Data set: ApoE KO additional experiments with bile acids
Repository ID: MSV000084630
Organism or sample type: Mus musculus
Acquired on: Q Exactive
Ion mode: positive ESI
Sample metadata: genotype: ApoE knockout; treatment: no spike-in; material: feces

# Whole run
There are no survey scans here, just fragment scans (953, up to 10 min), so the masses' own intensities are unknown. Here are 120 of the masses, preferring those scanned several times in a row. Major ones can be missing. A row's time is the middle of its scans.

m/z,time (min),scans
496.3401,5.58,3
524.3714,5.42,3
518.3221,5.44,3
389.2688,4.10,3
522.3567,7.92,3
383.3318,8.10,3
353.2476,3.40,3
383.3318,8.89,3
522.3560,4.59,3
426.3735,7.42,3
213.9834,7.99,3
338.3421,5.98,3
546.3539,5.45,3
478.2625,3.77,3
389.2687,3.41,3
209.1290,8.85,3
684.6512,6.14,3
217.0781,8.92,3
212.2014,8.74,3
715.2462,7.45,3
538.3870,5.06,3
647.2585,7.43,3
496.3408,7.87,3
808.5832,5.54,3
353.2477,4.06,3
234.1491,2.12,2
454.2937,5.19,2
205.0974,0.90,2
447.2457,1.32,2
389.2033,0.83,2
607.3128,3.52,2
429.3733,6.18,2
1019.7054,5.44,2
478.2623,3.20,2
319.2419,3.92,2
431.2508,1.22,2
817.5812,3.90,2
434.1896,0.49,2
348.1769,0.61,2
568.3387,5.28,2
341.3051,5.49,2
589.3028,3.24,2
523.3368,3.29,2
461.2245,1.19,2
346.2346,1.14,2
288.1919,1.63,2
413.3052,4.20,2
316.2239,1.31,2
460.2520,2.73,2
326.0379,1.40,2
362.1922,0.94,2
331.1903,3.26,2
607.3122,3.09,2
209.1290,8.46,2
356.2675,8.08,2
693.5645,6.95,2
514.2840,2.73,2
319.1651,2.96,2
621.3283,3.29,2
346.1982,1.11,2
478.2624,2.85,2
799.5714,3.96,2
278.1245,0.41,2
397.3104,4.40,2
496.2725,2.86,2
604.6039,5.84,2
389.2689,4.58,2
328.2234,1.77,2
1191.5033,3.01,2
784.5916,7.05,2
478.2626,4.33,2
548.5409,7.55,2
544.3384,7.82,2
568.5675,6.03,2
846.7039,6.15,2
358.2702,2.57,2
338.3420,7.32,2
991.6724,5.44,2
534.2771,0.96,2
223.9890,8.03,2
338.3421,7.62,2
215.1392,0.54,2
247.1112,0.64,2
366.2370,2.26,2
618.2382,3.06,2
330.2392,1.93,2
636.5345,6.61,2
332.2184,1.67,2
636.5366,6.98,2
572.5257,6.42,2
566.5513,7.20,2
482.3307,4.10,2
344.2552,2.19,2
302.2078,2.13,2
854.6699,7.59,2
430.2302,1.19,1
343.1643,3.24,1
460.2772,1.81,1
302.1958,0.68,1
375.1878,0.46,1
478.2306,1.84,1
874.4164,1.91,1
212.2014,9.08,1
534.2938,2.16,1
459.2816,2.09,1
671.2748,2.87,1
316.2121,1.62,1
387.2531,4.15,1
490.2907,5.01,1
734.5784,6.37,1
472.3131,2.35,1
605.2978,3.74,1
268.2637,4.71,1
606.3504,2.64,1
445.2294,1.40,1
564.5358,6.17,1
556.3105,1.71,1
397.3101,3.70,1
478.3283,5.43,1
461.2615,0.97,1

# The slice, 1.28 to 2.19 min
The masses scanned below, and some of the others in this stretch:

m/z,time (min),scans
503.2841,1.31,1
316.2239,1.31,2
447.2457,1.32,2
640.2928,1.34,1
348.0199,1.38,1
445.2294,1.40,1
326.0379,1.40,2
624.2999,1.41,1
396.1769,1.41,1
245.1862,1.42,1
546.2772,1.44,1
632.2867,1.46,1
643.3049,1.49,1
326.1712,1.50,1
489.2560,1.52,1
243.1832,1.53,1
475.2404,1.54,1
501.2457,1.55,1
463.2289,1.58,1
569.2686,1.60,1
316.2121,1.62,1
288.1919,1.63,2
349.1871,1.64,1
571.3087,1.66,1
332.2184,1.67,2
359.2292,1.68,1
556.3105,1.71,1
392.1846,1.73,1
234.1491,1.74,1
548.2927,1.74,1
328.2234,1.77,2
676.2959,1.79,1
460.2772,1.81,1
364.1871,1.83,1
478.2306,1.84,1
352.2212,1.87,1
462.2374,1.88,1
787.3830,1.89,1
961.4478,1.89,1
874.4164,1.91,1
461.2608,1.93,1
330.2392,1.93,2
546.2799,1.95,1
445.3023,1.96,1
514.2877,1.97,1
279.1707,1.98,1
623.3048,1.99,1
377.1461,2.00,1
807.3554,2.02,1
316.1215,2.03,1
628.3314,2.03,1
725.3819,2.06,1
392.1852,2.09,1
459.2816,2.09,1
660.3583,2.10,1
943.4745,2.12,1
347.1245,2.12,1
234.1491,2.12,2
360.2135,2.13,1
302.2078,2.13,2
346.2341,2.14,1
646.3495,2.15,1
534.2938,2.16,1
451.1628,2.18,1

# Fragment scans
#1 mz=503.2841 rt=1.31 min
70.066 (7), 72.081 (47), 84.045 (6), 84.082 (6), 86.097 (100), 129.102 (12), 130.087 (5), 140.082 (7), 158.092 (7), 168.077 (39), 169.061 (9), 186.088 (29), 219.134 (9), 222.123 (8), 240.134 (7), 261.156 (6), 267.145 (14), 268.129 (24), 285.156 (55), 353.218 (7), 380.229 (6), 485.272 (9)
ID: Small ions: 169.061 C7H9N2O3+, 168.077 C7H10N3O2+, 158.092 C6H12N3O2+, 140.082 C6H10N3O+, 129.102 C6H13N2O+, 86.097 C5H12N+, 84.045 C4H6NO+, 72.081 C4H10N+, 70.066 C4H8N+. Possible markers: 86.097 (leucine or isoleucine immonium).

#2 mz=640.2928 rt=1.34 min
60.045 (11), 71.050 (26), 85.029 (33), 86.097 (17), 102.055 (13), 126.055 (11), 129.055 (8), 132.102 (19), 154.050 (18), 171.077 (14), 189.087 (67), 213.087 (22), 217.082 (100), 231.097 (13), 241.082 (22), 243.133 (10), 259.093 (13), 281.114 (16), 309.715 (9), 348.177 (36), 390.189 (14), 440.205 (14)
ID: Small ions: 171.077 C7H11N2O3+, 154.050 C7H8NO3+, 132.102 C6H14NO2+, 129.055 C6H9O3+, 126.055 C6H8NO2+, 102.055 C4H8NO2+, 86.097 C5H12N+, 85.029 C4H5O2+, 71.050 C4H7O+, 60.045 C2H6NO+. Possible markers: 86.097 (leucine or isoleucine immonium).

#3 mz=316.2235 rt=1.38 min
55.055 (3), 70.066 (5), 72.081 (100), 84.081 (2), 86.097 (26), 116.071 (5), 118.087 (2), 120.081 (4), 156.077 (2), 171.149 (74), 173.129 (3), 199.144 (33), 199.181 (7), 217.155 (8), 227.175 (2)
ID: Likely CC(C)C(N)C(=O)NC(C(=O)NC(C(=O)O)C(C)C)C(C)C or a close isomer (C15H29N3O4, [M+H]+). Confidence 0.71.
Assigned peaks:
  70.066: C4H8N+
  72.081: C4H10N+
  86.097: C5H12N+
  116.071: C5H10NO2+
  120.081: C8H10N+
  171.149: C9H19N2O+ loss of C6H11NO3
  199.144: C10H19N2O2+ loss of C5H11NO2
  199.181: C11H23N2O+ loss of C4H7NO3
  217.155: C10H21N2O3+ loss of C5H9NO

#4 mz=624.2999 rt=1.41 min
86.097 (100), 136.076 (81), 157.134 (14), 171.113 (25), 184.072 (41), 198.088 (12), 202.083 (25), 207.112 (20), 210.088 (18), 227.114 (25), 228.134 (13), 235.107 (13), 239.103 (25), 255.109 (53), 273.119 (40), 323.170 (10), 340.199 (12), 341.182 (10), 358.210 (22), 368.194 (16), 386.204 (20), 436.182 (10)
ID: Small ions: 171.113 C8H15N2O2+, 157.134 C8H17N2O+, 136.076 C8H10NO+, 86.097 C5H12N+. Possible markers: 136.076 (tyrosine immonium).

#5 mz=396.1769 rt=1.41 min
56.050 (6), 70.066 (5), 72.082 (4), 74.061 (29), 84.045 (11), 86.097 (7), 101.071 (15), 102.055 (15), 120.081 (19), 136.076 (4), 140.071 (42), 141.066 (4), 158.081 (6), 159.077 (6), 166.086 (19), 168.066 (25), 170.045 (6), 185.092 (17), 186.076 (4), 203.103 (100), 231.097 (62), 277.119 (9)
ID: [M+H]+ of C18H25N3O7; a weak lead is Thr-Glu-Phe, CC(O)C(N)C(=O)NC(CCC(=O)O)C(=O)NC(Cc1ccccc1)C(=O)O or something close to it. Confidence 0.68.
Assigned peaks:
  56.050: C3H6N+
  70.066: C4H8N+
  72.082: C4H10N+
  74.061: C3H8NO+
  84.045: C4H6NO+
  86.097: C5H12N+
  101.071: C4H9N2O+
  102.055: C4H8NO2+
  120.081: C8H10N+
  140.071: C7H10NO2+
  141.066: C6H9N2O2+
  158.081: C7H12NO3+
  159.077: C6H11N2O3+
  166.086: C9H12NO2+
  168.066: C8H10NO3+
  170.045: C7H8NO4+
  185.092: C8H13N2O3+
  203.103: C8H15N2O4+ loss of C10H11NO3
  231.097: C9H15N2O5+ loss of C9H11NO2
  277.119: C14H17N2O4+ loss of C4H9NO3

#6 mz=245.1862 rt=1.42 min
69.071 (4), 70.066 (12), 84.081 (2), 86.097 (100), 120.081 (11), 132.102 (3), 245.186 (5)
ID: [M+H]+ of C12H24N2O3; a weak lead is H-Leu-Ile-OH, CCC(C)C(NC(=O)C(N)CC(C)C)C(=O)O or something close to it. Confidence 0.56.
Assigned peaks:
  69.071: C5H9+ loss of C7H16N2O3
  70.066: C4H8N+ loss of C8H17NO3
  86.097: C5H12N+ loss of C7H13NO3
  120.081: C8H10N+
  245.186: precursor

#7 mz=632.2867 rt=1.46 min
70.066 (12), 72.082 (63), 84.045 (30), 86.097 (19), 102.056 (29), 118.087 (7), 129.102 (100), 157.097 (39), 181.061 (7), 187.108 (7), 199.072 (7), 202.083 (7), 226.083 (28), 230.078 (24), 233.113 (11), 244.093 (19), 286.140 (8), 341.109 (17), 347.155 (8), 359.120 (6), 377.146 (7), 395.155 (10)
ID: Small ions: 157.097 C7H13N2O2+, 129.102 C6H13N2O+, 118.087 C5H12NO2+, 102.056 C4H8NO2+, 86.097 C5H12N+, 84.045 C4H6NO+, 72.082 C4H10N+, 70.066 C4H8N+. Possible markers: 84.045 (glutamate or glutamine fragment).

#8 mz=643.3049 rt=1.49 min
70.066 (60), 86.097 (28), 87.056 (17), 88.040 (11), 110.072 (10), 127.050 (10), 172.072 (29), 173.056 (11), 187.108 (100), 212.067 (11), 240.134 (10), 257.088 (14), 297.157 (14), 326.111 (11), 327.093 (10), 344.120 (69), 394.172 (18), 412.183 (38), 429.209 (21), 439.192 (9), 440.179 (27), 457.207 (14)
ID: Small ions: 173.056 C6H9N2O4+, 172.072 C6H10N3O3+, 127.050 C5H7N2O2+, 110.072 C5H8N3+, 88.040 C3H6NO2+, 87.056 C3H7N2O+, 86.097 C5H12N+, 70.066 C4H8N+. Possible markers: 86.097 (leucine or isoleucine immonium), 70.066 (proline immonium).

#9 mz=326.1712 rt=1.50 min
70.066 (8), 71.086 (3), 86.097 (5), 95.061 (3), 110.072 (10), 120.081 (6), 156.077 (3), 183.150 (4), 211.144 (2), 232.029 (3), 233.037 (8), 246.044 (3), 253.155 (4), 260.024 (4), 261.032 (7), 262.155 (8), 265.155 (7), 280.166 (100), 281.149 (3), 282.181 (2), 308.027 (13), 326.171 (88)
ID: Likely formula C15H23N3O5 ([M+H]+, ion C15H24N3O5+). Confidence 0.82.
Assigned peaks:
  70.066: C4H8N+
  86.097: C5H12N+
  110.072: C5H8N3+
  120.081: C8H10N+
  262.155: C14H20N3O2+ loss of CH2O2 + H2O
  265.155: C14H21N2O3+ loss of CH3NO2
  280.166: C14H22N3O3+ loss of CH2O2
  326.171: precursor

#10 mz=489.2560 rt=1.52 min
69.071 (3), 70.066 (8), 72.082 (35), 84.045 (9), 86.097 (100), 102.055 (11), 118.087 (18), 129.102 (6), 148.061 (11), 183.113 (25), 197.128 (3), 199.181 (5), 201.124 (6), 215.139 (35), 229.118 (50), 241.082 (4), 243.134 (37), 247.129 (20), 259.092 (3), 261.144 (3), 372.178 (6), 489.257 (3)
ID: Likely formula C21H36N4O9 ([M+H]+, ion C21H37N4O9+). Confidence 0.90.
Assigned peaks:
  70.066: C4H8N+
  72.082: C4H10N+
  84.045: C4H6NO+
  86.097: C5H12N+
  102.055: C4H8NO2+
  118.087: C5H12NO2+
  129.102: C6H13N2O+
  148.061: C5H10NO4+
  183.113: C9H15N2O2+
  199.181: C11H23N2O+
  201.124: C9H17N2O3+
  215.139: C10H19N2O3+
  229.118: C10H17N2O4+
  243.134: C11H19N2O4+
  247.129: C10H19N2O5+
  372.178: C16H26N3O7+ loss of C5H11NO2
  489.257: precursor

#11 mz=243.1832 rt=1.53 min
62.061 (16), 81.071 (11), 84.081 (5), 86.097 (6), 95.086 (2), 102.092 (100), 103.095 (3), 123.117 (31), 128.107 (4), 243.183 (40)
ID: Small ions: 123.117 C9H15+, 102.092 C5H12NO+, 86.097 C5H12N+, 84.081 C5H10N+, 81.071 C6H9+.

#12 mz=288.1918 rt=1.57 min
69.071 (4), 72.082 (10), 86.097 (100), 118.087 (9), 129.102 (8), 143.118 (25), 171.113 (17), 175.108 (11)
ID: [M+H]+ of C13H25N3O4; a weak lead is Ile-Gly-Val, CCC(C)C(N)C(=O)NCC(=O)NC(C(=O)O)C(C)C or something close to it. Confidence 0.57. Class: Polypeptides.
Assigned peaks:
  69.071: C5H9+
  72.082: C4H10N+
  86.097: C5H12N+
  118.087: C5H12NO2+ loss of C8H14N2O2
  129.102: C6H13N2O+ loss of C7H13NO3
  143.118: C7H15N2O+ loss of C6H11NO3
  171.113: C8H15N2O2+ loss of C5H11NO2
  175.108: C7H15N2O3+ loss of C6H11NO

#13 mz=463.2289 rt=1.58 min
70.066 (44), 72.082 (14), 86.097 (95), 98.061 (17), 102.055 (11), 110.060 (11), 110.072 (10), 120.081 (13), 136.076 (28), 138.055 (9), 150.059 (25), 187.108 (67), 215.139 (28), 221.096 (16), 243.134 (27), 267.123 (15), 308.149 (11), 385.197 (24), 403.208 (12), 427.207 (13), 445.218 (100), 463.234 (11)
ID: Best ion formula, uncertain: C20H35N2O10+. Confidence 0.53.
Assigned peaks:
  70.066: C4H8N+
  72.082: C4H10N+
  86.097: C5H12N+
  98.061: C5H8NO+
  102.055: C4H8NO2+
  110.060: C6H8NO+
  120.081: C8H10N+
  136.076: C8H10NO+
  138.055: C7H8NO2+
  187.108: C8H15N2O3+
  215.139: C10H19N2O3+
  221.096: C16H13O+
  243.134: C11H19N2O4+
  267.123: C14H19O5+ loss of C6H16N2O5
  385.197: C18H29N2O7+ loss of C2H6O3
  403.208: C18H31N2O8+ loss of C2H4O2
  427.207: C20H31N2O8+ loss of 2 H2O
  445.218: C20H33N2O9+ loss of H2O
  463.234: precursor

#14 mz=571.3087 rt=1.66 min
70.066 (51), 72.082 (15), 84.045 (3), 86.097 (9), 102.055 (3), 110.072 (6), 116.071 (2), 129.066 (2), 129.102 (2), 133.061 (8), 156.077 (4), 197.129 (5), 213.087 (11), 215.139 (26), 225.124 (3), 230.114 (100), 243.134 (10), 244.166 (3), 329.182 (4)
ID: Best ion formula, uncertain: C25H43N6O9+. The call may need more than this one scan. Confidence 0.54.
Assigned peaks:
  70.066: C4H8N+
  72.082: C4H10N+
  86.097: C5H12N+
  110.072: C5H8N3+
  133.061: C4H9N2O3+
  197.129: C10H17N2O2+
  213.087: C9H13N2O4+
  215.139: C10H19N2O3+
  230.114: C9H16N3O4+
  243.134: C11H19N2O4+

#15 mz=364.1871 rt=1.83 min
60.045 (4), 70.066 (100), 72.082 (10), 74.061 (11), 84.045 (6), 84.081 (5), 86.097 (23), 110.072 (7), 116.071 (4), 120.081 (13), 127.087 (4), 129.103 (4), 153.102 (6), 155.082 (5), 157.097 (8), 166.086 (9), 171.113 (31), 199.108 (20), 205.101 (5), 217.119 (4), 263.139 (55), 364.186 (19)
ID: Likely Thr-Pro-Phe, CC(O)C(N)C(=O)N1CCCC1C(=O)NC(Cc1ccccc1)C(=O)O or a close isomer (C18H25N3O5, [M+H]+). Confidence 0.73.
Assigned peaks:
  70.066: C4H8N+
  72.082: C4H10N+
  74.061: C3H8NO+
  84.045: C4H6NO+
  84.081: C5H10N+
  86.097: C5H12N+
  110.072: C5H8N3+
  120.081: C8H10N+
  127.087: C6H11N2O+
  129.103: C6H13N2O+
  153.102: C8H13N2O+
  155.082: C7H11N2O2+
  157.097: C7H13N2O2+
  166.086: C9H12NO2+ loss of C9H14N2O3
  171.113: C8H15N2O2+ loss of C10H11NO3
  199.108: C9H15N2O3+ loss of C9H11NO2
  205.101: C16H13+
  217.119: C9H17N2O4+ loss of C9H9NO
  263.139: C14H19N2O3+ loss of C4H7NO2
  364.186: precursor

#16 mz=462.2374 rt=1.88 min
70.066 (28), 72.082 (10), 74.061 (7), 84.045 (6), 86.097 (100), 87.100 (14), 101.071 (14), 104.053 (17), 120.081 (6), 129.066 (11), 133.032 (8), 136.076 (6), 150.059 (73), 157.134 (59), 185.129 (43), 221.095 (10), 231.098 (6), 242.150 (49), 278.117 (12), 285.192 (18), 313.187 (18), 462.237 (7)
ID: Small ions: 157.134 C8H17N2O+, 136.076 C8H10NO+, 129.066 C5H9N2O2+, 120.081 C8H10N+, 101.071 C4H9N2O+, 86.097 C5H12N+, 84.045 C4H6NO+, 74.061 C3H8NO+, 72.082 C4H10N+, 70.066 C4H8N+. Possible markers: 86.097 (leucine or isoleucine immonium), 70.066 (proline immonium).

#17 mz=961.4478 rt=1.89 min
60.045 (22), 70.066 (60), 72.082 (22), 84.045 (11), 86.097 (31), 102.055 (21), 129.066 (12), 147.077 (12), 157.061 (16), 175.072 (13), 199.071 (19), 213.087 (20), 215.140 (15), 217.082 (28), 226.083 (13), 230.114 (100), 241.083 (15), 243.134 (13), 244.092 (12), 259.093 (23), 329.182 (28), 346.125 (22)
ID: [M+H]+ of C39H64N10O18; a weak lead is CCC(C)C(NC(=O)C(CCC(=O)O)NC(=O)C(CCC(=O)O)NC(=O)C(CO)NC(=O)C(CO)NC(=O)C(N)CO)C(=O)NC(C(=O)N1CCCC1C(=O)NC(CC(N)=O)C(=O)O)C(C)C or something close to it. Confidence 0.52. Class: Carboxylic acids and derivatives.
Possible structures for C39H64N10O18 [M+H]+ (probability):
  CCC(C)C(NC(=O)C(CCC(=O)O)NC(=O)C(CCC(=O)O)NC(=O)C(CO)NC(=O)C(CO)NC(=O)C(N)CO)C(=O)NC(C(=O)N1CCCC1C(=O)NC(CC(N)=O)C(=O)O)C(C)C: 0.12
  CC(C)CC(NC(=O)C(CCC(=O)O)NC(=O)C(CCC(=O)O)NC(=O)C(CO)NC(=O)C(CO)NC(=O)C(N)CO)C(=O)NC(C(=O)N1CCCC1C(=O)NC(CC(N)=O)C(=O)O)C(C)C (in silico): 0.03
  other: 0.85
Assigned peaks:
  60.045: C2H6NO+
  70.066: C4H8N+
  72.082: C4H10N+
  84.045: C4H6NO+
  86.097: C5H12N+
  102.055: C4H8NO2+
  129.066: C5H9N2O2+
  147.077: C5H11N2O3+
  157.061: C6H9N2O3+
  175.072: C6H11N2O4+
  199.071: C8H11N2O4+
  213.087: C9H13N2O4+
  215.140: C10H19N2O3+
  217.082: C8H13N2O5+
  230.114: C9H16N3O4+
  241.083: C10H13N2O5+
  243.134: C11H19N2O4+
  244.092: C9H14N3O5+
  259.093: C10H15N2O6+

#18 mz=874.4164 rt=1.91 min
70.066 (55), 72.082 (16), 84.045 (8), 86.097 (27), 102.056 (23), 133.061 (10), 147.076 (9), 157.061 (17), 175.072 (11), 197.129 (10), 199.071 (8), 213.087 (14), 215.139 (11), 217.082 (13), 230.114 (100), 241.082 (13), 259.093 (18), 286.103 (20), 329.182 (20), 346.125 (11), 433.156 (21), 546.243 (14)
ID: Likely formula C36H59N9O16 ([M+H]+, ion C36H60N9O16+). Confidence 0.90.
Assigned peaks:
  70.066: C4H8N+
  72.082: C4H10N+
  84.045: C4H6NO+
  86.097: C5H12N+
  102.056: C4H8NO2+
  133.061: C4H9N2O3+
  147.076: C5H11N2O3+
  157.061: C6H9N2O3+
  175.072: C6H11N2O4+
  197.129: C10H17N2O2+
  199.071: C8H11N2O4+
  213.087: C9H13N2O4+
  215.139: C10H19N2O3+
  217.082: C8H13N2O5+
  230.114: C9H16N3O4+
  241.082: C10H13N2O5+
  259.093: C10H15N2O6+
  286.103: C11H16N3O6+

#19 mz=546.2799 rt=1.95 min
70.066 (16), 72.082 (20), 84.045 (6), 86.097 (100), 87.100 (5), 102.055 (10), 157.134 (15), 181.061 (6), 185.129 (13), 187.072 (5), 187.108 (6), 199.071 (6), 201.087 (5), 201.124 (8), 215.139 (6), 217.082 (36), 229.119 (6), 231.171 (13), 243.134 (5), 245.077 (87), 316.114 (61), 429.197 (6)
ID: Best ion formula, uncertain: C23H40N5O10+. The call may need more than this one scan. Confidence 0.68.
Assigned peaks:
  70.066: C4H8N+
  72.082: C4H10N+
  84.045: C4H6NO+
  86.097: C5H12N+
  102.055: C4H8NO2+
  157.134: C8H17N2O+
  181.061: C8H9N2O3+
  185.129: C9H17N2O2+
  187.072: C7H11N2O4+
  187.108: C8H15N2O3+
  199.071: C8H11N2O4+
  201.087: C8H13N2O4+
  201.124: C9H17N2O3+
  215.139: C10H19N2O3+
  217.082: C8H13N2O5+
  229.119: C10H17N2O4+
  231.171: C11H23N2O3+
  243.134: C11H19N2O4+
  245.077: C9H13N2O6+
  316.114: C12H18N3O7+

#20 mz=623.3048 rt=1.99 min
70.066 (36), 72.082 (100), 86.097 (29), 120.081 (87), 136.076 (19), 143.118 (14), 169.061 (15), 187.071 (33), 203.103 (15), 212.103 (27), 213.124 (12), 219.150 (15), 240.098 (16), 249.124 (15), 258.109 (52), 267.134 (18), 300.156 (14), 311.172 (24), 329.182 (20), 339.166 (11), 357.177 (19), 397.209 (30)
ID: Small ions: 169.061 C7H9N2O3+, 143.118 C7H15N2O+, 136.076 C8H10NO+, 120.081 C8H10N+, 86.097 C5H12N+, 72.082 C4H10N+, 70.066 C4H8N+. Possible markers: 136.076 (tyrosine immonium), 120.081 (phenylalanine immonium), 86.097 (leucine or isoleucine immonium).

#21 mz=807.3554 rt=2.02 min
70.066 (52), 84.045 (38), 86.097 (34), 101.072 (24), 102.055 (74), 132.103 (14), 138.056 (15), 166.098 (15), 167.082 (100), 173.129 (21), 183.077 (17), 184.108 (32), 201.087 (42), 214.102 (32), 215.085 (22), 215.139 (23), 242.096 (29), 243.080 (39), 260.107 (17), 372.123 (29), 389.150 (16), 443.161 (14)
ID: Likely formula C32H54N8O14S ([M+H]+, ion C32H55N8O14S+). Confidence 0.80.
Assigned peaks:
  70.066: C4H8N+
  84.045: C4H6NO+
  86.097: C5H12N+
  101.072: C4H9N2O+
  102.055: C4H8NO2+
  132.103: C6H14NO2+
  138.056: C7H8NO2+
  166.098: C8H12N3O+
  173.129: C8H17N2O2+
  184.108: C8H14N3O2+
  214.102: C9H16N3OS+
  215.139: C10H19N2O3+

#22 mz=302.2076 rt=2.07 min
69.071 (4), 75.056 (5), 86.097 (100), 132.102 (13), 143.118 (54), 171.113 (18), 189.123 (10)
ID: Likely formula C14H27N3O4 ([M+H]+, ion C14H28N3O4+). Confidence 0.99.
Possible structures for C14H27N3O4 [M+H]+ (probability):
  Gly-Ile-Ile, CCC(C)C(NC(=O)C(NC(=O)CN)C(C)CC)C(=O)O: 0.17
  Gly-Leu-Ile, CCC(C)C(NC(=O)C(CC(C)C)NC(=O)CN)C(=O)O: 0.05
  Gly-Ile-Leu, CCC(C)C(NC(=O)CN)C(=O)NC(CC(C)C)C(=O)O: 0.04
  other: 0.74
Assigned peaks:
  69.071: C5H9+
  75.056: C2H7N2O+
  86.097: C5H12N+
  132.102: C6H14NO2+ loss of C8H14N2O2
  143.118: C7H15N2O+ loss of C7H13NO3
  171.113: C8H15N2O2+ loss of C6H13NO2
  189.123: C8H17N2O3+ loss of C6H11NO

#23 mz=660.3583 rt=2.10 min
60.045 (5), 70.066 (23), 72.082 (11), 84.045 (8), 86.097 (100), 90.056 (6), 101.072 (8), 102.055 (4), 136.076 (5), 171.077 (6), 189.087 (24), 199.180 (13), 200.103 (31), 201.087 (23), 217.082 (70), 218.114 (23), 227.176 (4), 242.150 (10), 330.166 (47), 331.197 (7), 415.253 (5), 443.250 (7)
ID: Small ions: 171.077 C7H11N2O3+, 101.072 C4H9N2O+, 90.056 C3H8NO2+, 86.097 C5H12N+, 84.045 C4H6NO+, 72.082 C4H10N+, 70.066 C4H8N+. Possible markers: 86.097 (leucine or isoleucine immonium), 70.066 (proline immonium).

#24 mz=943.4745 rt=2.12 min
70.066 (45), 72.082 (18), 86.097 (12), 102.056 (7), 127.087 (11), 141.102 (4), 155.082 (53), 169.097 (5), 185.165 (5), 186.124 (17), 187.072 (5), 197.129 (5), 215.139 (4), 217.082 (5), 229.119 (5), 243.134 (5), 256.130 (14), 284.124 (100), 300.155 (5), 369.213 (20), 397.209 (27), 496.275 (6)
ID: Likely formula C40H66N10O16 ([M+H]+, ion C40H67N10O16+). Confidence 0.74.
Assigned peaks:
  70.066: C4H8N+
  72.082: C4H10N+
  86.097: C5H12N+
  102.056: C4H8NO2+
  127.087: C6H11N2O+
  141.102: C7H13N2O+
  155.082: C7H11N2O2+
  169.097: C8H13N2O2+
  185.165: C10H21N2O+
  186.124: C8H16N3O2+
  187.072: C7H11N2O4+
  197.129: C10H17N2O2+
  215.139: C10H19N2O3+
  217.082: C8H13N2O5+
  229.119: C10H17N2O4+
  243.134: C11H19N2O4+
  256.130: C11H18N3O4+
  284.124: C12H18N3O5+

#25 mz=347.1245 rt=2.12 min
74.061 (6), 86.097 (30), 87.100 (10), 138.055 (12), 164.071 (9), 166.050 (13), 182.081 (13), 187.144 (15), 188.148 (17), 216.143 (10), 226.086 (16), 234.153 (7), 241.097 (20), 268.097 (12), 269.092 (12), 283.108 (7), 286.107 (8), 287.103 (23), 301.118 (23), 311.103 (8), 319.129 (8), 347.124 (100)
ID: Likely formula C17H18N2O6 ([M+H]+, ion C17H19N2O6+). This scan alone may not settle the call. Confidence 0.76.
Possible structures for C17H18N2O6 [M+H]+ (probability):
  O=Cc1cc(CCC(=O)O)c(Cc2[nH]c(C=O)cc2CCC(=O)O)[nH]1: 0.20
  other: 0.80
Assigned peaks:
  74.061: C3H8NO+
  86.097: C5H12N+
  138.055: C7H8NO2+
  164.071: C9H10NO2+ loss of C8H9NO4
  166.050: C8H8NO3+ loss of C9H11NO3
  182.081: C9H12NO3+ loss of C8H7NO3
  226.086: C14H12NO2+ loss of C3H7NO4
  241.097: C14H13N2O2+ loss of C3H6O4
  268.097: C16H14NO3+ loss of CH5NO3
  269.092: C15H13N2O3+ loss of C2H6O3
  283.108: C16H15N2O3+ loss of CH2O2 + H2O
  286.107: C16H16NO4+ loss of CH3NO2
  287.103: C15H15N2O4+ loss of C2H4O2
  301.118: C16H17N2O4+ loss of CH2O2
  311.103: C17H15N2O4+ loss of 2 H2O
  319.129: C16H19N2O5+ loss of CO
  347.124: precursor

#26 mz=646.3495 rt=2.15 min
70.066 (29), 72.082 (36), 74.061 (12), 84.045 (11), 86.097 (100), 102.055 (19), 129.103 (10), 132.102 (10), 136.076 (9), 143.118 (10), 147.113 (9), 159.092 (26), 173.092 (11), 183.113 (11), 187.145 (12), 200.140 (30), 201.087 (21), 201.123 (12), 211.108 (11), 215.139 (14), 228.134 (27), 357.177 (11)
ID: Tentative formulas, best first: C37H48N3O7+, score 0.11. Small ions: 173.092 C7H13N2O3+, 159.092 C10H11N2+, 147.113 C6H15N2O2+, 143.118 C7H15N2O+, 136.076 C8H10NO+, 132.102 C6H14NO2+, 129.103 C6H13N2O+, 102.055 C4H8NO2+, 86.097 C5H12N+, 84.045 C4H6NO+, 74.061 C3H8NO+, 72.082 C4H10N+, 70.066 C4H8N+. Possible markers: 159.092 (tryptophan immonium), 86.097 (leucine or isoleucine immonium), 70.066 (proline immonium).

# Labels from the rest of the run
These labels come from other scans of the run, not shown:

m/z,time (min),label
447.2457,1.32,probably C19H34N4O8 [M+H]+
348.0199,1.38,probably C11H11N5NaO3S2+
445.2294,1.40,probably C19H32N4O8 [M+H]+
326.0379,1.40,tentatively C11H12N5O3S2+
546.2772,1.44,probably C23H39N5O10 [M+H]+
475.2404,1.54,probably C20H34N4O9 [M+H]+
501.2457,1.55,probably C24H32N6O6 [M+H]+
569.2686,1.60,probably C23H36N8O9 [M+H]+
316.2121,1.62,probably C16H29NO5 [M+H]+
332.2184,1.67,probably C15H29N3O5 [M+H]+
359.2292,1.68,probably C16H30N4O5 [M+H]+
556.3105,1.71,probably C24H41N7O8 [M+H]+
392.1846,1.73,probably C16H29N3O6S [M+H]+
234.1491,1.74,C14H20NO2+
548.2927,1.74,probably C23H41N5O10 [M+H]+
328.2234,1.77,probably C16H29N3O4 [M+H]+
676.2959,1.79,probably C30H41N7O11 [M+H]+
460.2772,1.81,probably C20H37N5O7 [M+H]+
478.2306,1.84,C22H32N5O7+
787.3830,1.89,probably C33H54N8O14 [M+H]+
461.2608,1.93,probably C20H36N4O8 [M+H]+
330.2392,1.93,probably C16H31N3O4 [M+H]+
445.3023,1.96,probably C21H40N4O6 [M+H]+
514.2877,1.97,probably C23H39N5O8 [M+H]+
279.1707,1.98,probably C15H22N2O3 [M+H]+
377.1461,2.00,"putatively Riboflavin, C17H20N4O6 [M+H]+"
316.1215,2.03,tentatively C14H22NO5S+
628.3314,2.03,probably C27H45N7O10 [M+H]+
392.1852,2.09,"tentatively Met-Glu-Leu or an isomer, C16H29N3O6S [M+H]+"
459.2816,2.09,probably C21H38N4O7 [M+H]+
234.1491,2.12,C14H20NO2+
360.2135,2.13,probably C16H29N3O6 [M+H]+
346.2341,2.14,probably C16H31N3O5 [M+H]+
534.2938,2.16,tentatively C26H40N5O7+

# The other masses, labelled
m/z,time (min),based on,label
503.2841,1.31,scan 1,not assigned
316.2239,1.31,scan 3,"likely CC(C)C(N)C(=O)NC(C(=O)NC(C(=O)O)C(C)C)C(C)C or an isomer, C15H29N3O4 [M+H]+"
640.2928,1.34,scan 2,not assigned
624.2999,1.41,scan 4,not assigned
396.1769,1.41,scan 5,"tentatively Thr-Glu-Phe or an isomer, C18H25N3O7 [M+H]+"
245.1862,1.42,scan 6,"tentatively H-Leu-Ile-OH or an isomer, C12H24N2O3 [M+H]+"
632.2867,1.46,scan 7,not assigned
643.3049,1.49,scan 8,not assigned
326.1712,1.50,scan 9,probably C15H23N3O5 [M+H]+
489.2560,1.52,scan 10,probably C21H36N4O9 [M+H]+
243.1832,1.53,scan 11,not assigned
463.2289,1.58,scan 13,tentatively C20H35N2O10+
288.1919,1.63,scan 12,"tentatively Ile-Gly-Val or an isomer, C13H25N3O4 [M+H]+"
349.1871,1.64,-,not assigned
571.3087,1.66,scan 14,tentatively C25H43N6O9+
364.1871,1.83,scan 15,"likely Thr-Pro-Phe or an isomer, C18H25N3O5 [M+H]+"
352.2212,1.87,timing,probably [M+Na]+ of the molecule that gives 330.2392 (C16H31N3O4)
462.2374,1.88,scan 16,not assigned
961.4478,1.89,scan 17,"tentatively CCC(C)C(NC(=O)C(CCC(=O)O)NC(=O)C(CCC(=O)O)NC(=O)C(CO)NC(=O)C(CO)NC(=O)C(N)CO)C(=O)NC(C(=O)N1CCCC1C(=O)NC(CC(N)=O)C(=O)O)C(C)C or an isomer, C39H64N10O18 [M+H]+"
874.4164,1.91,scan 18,probably C36H59N9O16 [M+H]+
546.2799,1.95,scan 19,tentatively C23H40N5O10+
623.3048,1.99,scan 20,not assigned
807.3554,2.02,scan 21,probably C32H54N8O14S [M+H]+
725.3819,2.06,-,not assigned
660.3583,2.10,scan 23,not assigned
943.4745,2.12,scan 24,probably C40H66N10O16 [M+H]+
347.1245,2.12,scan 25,probably C17H18N2O6 [M+H]+
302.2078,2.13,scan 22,probably C14H27N3O4 [M+H]+
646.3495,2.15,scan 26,not assigned
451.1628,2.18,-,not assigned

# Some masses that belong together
- At 1.93 min, 2 masses probably come from one molecule, C16H31N3O4: 330.2392 [M+H]+ and 352.2212 [M+Na]+.